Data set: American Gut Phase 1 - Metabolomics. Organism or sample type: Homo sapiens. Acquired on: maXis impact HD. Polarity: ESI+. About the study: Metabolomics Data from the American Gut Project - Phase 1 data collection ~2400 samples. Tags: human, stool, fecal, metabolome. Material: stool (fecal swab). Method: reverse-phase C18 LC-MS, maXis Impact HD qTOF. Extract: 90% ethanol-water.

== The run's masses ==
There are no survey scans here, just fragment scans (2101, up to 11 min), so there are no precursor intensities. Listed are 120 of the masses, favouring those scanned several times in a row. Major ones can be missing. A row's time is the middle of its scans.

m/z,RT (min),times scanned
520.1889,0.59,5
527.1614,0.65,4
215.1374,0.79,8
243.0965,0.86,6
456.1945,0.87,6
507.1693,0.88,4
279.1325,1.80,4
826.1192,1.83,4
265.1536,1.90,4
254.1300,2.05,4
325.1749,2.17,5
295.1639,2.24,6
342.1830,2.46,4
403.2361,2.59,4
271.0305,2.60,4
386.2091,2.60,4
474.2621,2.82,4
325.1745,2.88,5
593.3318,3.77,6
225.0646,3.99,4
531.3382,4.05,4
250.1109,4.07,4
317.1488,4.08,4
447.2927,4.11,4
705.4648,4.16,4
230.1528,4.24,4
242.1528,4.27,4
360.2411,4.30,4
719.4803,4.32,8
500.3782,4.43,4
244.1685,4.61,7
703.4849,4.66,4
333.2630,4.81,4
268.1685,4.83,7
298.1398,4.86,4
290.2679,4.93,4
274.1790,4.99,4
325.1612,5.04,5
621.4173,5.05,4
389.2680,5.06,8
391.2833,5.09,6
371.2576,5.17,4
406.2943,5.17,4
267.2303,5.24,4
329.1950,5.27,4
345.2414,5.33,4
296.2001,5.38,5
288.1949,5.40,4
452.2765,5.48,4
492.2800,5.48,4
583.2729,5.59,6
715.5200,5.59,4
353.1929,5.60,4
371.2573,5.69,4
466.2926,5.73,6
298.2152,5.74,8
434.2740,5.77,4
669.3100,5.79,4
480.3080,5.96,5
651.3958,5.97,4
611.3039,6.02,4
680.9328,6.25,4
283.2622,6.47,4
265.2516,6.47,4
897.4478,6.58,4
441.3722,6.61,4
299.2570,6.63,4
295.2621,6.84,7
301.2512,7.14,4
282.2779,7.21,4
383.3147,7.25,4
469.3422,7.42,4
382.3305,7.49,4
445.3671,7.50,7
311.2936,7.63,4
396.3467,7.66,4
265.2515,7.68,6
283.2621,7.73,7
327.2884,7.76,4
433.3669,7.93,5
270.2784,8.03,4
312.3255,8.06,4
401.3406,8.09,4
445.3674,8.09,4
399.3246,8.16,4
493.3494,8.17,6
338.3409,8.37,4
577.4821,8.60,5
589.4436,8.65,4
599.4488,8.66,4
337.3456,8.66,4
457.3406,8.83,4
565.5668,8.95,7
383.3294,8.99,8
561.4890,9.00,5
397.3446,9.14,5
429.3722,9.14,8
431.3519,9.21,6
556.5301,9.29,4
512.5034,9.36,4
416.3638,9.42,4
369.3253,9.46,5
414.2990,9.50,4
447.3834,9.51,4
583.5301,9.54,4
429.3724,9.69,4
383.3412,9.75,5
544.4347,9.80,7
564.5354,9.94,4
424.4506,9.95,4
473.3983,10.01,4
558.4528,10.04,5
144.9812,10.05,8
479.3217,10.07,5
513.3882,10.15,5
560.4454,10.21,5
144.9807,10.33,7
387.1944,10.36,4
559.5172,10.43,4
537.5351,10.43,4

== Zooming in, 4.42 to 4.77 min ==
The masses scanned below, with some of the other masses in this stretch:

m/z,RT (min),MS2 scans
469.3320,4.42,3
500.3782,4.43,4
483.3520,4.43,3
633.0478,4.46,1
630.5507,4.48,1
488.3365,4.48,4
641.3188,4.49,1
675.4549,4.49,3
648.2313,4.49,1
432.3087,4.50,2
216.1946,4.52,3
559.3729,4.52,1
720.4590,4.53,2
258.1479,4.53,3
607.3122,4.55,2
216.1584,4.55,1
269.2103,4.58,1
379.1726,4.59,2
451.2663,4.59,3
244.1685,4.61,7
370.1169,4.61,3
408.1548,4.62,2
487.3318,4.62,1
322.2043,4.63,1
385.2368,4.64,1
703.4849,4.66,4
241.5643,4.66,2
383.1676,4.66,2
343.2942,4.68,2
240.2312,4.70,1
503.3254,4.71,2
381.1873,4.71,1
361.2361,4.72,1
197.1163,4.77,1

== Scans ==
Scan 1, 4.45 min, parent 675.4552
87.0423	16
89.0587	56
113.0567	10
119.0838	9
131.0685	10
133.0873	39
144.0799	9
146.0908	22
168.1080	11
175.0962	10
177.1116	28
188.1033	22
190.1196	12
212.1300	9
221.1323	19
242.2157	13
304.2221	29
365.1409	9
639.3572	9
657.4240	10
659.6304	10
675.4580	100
Small ions: 146.0908 C5H12N3O2+, 144.0799 C10H10N+, 119.0838 C9H11+, 89.0587 C4H9O2+.

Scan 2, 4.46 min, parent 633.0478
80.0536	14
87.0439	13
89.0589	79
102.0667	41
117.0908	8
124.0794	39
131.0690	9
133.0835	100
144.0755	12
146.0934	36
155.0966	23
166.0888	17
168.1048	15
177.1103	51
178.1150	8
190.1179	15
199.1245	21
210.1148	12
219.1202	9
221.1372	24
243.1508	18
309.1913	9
Small ions: 144.0755 C5H10N3O2+, 131.0690 C6H11O3+, 89.0589 C4H9O2+, 87.0439 C4H7O2+.

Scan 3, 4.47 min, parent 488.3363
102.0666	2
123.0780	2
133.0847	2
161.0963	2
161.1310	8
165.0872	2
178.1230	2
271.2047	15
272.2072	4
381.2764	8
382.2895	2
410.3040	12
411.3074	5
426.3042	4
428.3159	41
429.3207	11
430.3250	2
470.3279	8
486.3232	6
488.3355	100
The ion is C29H46NO5+.

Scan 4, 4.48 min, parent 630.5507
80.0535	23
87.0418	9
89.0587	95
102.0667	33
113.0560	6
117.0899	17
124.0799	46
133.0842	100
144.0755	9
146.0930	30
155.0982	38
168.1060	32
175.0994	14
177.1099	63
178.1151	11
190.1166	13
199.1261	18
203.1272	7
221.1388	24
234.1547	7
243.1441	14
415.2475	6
Small ions: 144.0755 C5H10N3O2+, 117.0899 C6H13O2+, 89.0587 C4H9O2+.

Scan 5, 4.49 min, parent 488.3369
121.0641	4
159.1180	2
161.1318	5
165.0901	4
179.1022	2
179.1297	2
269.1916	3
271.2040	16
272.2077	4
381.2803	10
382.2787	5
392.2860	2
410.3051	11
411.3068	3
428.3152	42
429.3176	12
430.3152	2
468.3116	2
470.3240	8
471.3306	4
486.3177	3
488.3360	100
Precursor loses H2O to 470.3240, C2H4O2 to 428.3152. Small ions: 165.0901 C10H13O2+, 161.1318 C12H17+, 121.0641 C8H9O+.

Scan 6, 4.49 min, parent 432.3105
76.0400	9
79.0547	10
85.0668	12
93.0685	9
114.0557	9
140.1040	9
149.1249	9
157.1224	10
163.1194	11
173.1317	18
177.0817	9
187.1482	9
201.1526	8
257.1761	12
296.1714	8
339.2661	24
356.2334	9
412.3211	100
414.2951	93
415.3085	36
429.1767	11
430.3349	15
The ion is C26H42NO4+. A better scan would help confirm this.

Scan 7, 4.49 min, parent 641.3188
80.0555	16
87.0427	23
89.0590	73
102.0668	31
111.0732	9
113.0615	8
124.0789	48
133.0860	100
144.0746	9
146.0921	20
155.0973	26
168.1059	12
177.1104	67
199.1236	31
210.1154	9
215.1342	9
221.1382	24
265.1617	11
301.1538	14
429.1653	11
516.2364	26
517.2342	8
Small ions: 89.0590 C4H9O2+, 87.0427 C4H7O2+.

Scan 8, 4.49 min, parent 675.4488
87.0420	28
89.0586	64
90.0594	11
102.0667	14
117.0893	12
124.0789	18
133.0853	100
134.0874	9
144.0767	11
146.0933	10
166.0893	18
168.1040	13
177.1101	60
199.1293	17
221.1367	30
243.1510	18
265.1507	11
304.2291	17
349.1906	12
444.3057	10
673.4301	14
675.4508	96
Small ions: 133.0853 C6H13O3+, 89.0586 C4H9O2+.

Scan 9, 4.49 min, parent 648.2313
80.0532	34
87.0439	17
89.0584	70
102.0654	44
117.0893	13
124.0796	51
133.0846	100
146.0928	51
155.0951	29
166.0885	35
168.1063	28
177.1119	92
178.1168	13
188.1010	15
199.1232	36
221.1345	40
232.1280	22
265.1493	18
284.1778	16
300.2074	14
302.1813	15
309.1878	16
Small ions: 133.0846 C6H13O3+, 102.0654 C3H8N3O+, 89.0584 C4H9O2+, 87.0439 C4H7O2+.

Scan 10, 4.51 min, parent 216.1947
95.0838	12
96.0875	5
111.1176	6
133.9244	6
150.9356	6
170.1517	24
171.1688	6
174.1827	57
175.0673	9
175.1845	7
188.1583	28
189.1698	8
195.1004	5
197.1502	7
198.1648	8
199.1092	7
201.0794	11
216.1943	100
The ion is C12H26NO2+. A better scan would help confirm this.

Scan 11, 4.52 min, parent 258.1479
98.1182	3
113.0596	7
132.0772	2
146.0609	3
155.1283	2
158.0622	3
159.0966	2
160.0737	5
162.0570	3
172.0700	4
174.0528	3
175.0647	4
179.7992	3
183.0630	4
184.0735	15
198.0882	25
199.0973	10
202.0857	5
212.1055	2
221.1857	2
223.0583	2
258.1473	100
Precursor loses C4H8 to 202.0857.

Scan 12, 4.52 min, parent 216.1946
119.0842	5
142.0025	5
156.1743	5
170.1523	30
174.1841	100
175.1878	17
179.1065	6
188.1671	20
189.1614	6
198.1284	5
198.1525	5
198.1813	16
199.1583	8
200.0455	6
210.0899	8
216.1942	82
The ion is C12H26NO2+. A better scan would help confirm this.
Assigned peaks:
- 216.1942 = C12H26NO2+ precursor
- 174.1841 = C10H24NO+
- 170.1523 = C10H20NO+
- 156.1743 = C10H22N+
Possible structures for C12H25NO2 [M+H]+ (probability):
- 8-(dimethylamino)octyl acetate, CC(=O)OCCCCCCCCN(C)C (0.11)
- 4-(hexylamino)butyl acetate, CCCCCCNCCCCOC(C)=O (0.07)
- other (0.82)

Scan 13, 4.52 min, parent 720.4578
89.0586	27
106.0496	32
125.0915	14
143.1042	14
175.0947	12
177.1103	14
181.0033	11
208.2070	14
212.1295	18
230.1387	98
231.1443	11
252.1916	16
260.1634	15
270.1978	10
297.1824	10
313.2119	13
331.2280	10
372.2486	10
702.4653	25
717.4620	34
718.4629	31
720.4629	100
Small ions: 106.0496 C3H8NO3+, 89.0586 C4H9O2+.

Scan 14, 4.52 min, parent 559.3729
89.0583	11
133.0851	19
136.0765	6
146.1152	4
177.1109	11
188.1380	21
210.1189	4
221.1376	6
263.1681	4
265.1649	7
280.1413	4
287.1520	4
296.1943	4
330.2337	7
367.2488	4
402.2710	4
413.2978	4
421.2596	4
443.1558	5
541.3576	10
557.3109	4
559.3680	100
Small ions: 133.0851 C6H13O3+.

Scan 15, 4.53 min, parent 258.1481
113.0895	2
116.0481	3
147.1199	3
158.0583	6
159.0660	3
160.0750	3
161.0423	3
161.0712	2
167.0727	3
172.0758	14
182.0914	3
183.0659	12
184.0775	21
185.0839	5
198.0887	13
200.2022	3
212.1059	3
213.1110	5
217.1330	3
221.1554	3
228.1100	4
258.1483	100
Precursor loses C2H6O to 212.1059. Small ions: 116.0481 C8H6N+.

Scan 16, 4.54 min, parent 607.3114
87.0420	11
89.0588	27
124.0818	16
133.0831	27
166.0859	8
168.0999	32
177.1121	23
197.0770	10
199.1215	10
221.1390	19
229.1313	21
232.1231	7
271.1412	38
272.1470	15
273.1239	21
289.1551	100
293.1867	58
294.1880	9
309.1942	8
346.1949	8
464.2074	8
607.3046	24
Best ion formula, uncertain: C33H43N4O7+. A better scan would help confirm this.
Assigned peaks:
- 607.3046 = C33H43N4O7+ precursor
- 346.1949 = C15H28N3O6+
- 309.1942 = C20H25N2O+
- 293.1867 = C21H25O+
- 273.1239 = C18H15N3+•
- 271.1412 = C16H19N2O2+
- 229.1313 = C14H17N2O+
- 199.1215 = C13H15N2+
- 168.0999 = C9H14NO2+

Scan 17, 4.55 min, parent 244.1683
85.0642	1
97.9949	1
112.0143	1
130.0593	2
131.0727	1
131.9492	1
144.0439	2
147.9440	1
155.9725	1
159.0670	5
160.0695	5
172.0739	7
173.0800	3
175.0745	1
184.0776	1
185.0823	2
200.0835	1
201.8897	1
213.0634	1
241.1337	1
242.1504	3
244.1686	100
Likely formula C16H21NO ([M+H]+, ion C16H22NO+).

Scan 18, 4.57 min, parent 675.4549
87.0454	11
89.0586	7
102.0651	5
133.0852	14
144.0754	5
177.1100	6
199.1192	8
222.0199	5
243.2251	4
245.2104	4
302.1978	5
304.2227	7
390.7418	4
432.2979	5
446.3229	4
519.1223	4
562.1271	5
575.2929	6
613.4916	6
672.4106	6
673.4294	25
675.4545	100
Small ions: 144.0754 C5H10N3O2+, 133.0852 C6H13O3+, 102.0651 C3H8N3O+, 89.0586 C4H9O2+.

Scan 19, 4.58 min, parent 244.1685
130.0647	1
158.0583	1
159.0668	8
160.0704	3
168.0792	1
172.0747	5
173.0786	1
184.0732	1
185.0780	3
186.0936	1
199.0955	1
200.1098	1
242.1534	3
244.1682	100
Likely HHQ, CCCCCCCc1cc(=O)c2ccccc2[nH]1 (C16H21NO, [M+H]+). Class: Quinolines and derivatives. A better scan would help confirm this.
Assigned peaks:
- 244.1682 = C16H22NO+ precursor
- 172.0747 = C11H10NO+ (*CCc1cc(=O)c2ccccc2[nH]1)
- 159.0668 = C10H9NO+•
- 158.0583 = C10H8NO+ (*Cc1cc(=O)c2ccccc2[nH]1)
- 130.0647 = C9H8N+
Possible structures for C16H21NO [M+H]+ (probability):
- HHQ, CCCCCCCc1cc(=O)c2ccccc2[nH]1 (0.90)
- other (0.10)

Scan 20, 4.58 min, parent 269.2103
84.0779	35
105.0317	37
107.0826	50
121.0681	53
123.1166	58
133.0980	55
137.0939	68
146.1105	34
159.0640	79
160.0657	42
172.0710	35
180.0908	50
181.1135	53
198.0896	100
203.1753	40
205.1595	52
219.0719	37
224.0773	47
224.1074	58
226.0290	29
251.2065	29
Best ion formula, uncertain: C16H29O3+. This ion alone may not settle the call.

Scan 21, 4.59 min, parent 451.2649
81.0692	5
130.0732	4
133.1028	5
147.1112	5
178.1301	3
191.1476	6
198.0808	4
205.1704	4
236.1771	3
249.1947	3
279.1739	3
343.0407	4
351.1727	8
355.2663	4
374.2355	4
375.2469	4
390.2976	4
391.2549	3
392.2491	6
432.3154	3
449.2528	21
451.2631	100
Small ions: 147.1112 C6H15N2O2+, 81.0692 C6H9+.

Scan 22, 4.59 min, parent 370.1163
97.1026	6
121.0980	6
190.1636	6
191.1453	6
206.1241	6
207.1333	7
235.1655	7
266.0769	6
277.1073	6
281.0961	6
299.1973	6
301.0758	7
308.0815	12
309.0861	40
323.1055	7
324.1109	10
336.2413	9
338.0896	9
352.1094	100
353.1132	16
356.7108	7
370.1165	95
No confident match or formula.

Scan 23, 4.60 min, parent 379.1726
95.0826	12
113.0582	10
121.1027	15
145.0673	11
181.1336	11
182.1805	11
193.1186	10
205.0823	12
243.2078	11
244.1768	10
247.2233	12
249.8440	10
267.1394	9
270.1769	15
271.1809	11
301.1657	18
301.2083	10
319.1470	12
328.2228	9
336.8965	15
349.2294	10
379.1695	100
Best ion formula, uncertain: C18H28NaO7+. A better scan would help confirm this.

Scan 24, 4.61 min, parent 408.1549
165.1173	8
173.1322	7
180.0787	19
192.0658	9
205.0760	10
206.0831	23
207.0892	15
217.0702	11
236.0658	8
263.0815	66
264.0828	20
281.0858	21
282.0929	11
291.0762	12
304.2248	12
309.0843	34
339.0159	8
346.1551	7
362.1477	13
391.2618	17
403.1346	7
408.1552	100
Precursor loses CH2O2 to 362.1477, C8H13NO5 to 205.0760.

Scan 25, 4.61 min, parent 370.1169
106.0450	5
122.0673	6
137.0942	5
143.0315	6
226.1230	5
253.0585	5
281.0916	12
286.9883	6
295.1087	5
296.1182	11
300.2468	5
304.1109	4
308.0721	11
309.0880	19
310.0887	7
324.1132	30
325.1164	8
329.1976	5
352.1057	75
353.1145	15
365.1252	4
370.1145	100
Best ion formula, uncertain: C22H16N3O3+.
Assigned peaks:
- 370.1145 = C22H16N3O3+ precursor
- 353.1145 = C22H15N3O2+•
- 352.1057 = C22H14N3O2+
- 281.0916 = C19H11N3+•
- 253.0585 = C14H9N2O3+

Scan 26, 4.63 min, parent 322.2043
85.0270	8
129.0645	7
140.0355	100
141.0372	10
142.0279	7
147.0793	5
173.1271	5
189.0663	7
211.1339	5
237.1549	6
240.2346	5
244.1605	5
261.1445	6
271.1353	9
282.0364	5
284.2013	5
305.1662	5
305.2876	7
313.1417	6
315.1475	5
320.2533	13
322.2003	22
Best ion formula, uncertain: C15H32NO4S+. A better scan would help confirm this.
Assigned peaks:
- 322.2003 = C15H32NO4S+ precursor
- 147.0793 = C10H11O+
- 140.0355 = C3H10NO3S+
- 85.0270 = C4H5O2+
Possible structures for C15H31NO4S [M+H]+ (probability):
- 2-[dodecanoyl(methyl)amino]ethanesulfonic acid, CCCCCCCCCCCC(=O)N(C)CCS(=O)(=O)O (0.13)
- 3-(dodecanoylamino)propane-1-sulfonic acid, CCCCCCCCCCCC(=O)NCCCS(=O)(=O)O (0.09)
- other (0.78)

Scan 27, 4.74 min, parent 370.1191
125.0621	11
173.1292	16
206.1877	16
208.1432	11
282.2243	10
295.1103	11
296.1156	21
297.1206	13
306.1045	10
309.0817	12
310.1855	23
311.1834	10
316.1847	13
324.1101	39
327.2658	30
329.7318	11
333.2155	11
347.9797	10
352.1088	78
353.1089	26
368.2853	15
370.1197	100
Not annotated.

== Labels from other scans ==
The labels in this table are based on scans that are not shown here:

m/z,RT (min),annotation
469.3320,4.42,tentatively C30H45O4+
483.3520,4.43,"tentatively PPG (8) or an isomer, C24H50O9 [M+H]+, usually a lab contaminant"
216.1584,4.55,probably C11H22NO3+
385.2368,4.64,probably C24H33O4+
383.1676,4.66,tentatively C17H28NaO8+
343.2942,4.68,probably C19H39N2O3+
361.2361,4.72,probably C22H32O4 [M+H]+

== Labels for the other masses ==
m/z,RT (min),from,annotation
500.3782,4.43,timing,"probably [M+NH4]+ of the molecule that gives 483.3520 (tentatively PPG (8) or an isomer), usually a lab contaminant"
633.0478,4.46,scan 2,unassigned
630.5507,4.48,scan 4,unassigned
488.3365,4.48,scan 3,probably C29H46NO5+
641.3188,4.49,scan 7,unassigned
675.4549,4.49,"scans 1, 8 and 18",unassigned
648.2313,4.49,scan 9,unassigned
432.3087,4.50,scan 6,probably C26H42NO4+
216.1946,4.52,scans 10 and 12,probably C12H26NO2+
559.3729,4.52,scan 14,unassigned
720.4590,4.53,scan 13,unassigned
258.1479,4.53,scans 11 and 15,unassigned
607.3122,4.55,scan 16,tentatively C33H43N4O7+
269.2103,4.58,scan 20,tentatively C16H29O3+
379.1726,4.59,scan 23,tentatively C18H28NaO7+
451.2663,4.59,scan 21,unassigned
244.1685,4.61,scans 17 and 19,"likely HHQ, C16H21NO [M+H]+"
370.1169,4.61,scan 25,tentatively C22H16N3O3+
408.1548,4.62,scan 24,unassigned
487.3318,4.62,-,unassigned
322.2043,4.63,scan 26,tentatively C15H32NO4S+
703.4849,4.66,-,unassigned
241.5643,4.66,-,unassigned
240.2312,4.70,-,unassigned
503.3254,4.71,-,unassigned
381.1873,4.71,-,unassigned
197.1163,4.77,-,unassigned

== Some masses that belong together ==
- At 4.43 min, 2 masses probably come from one molecule, tentatively PPG (8) or an isomer (C24H50O9), usually a lab contaminant: 483.3520 [M+H]+ and 500.3782 [M+NH4]+.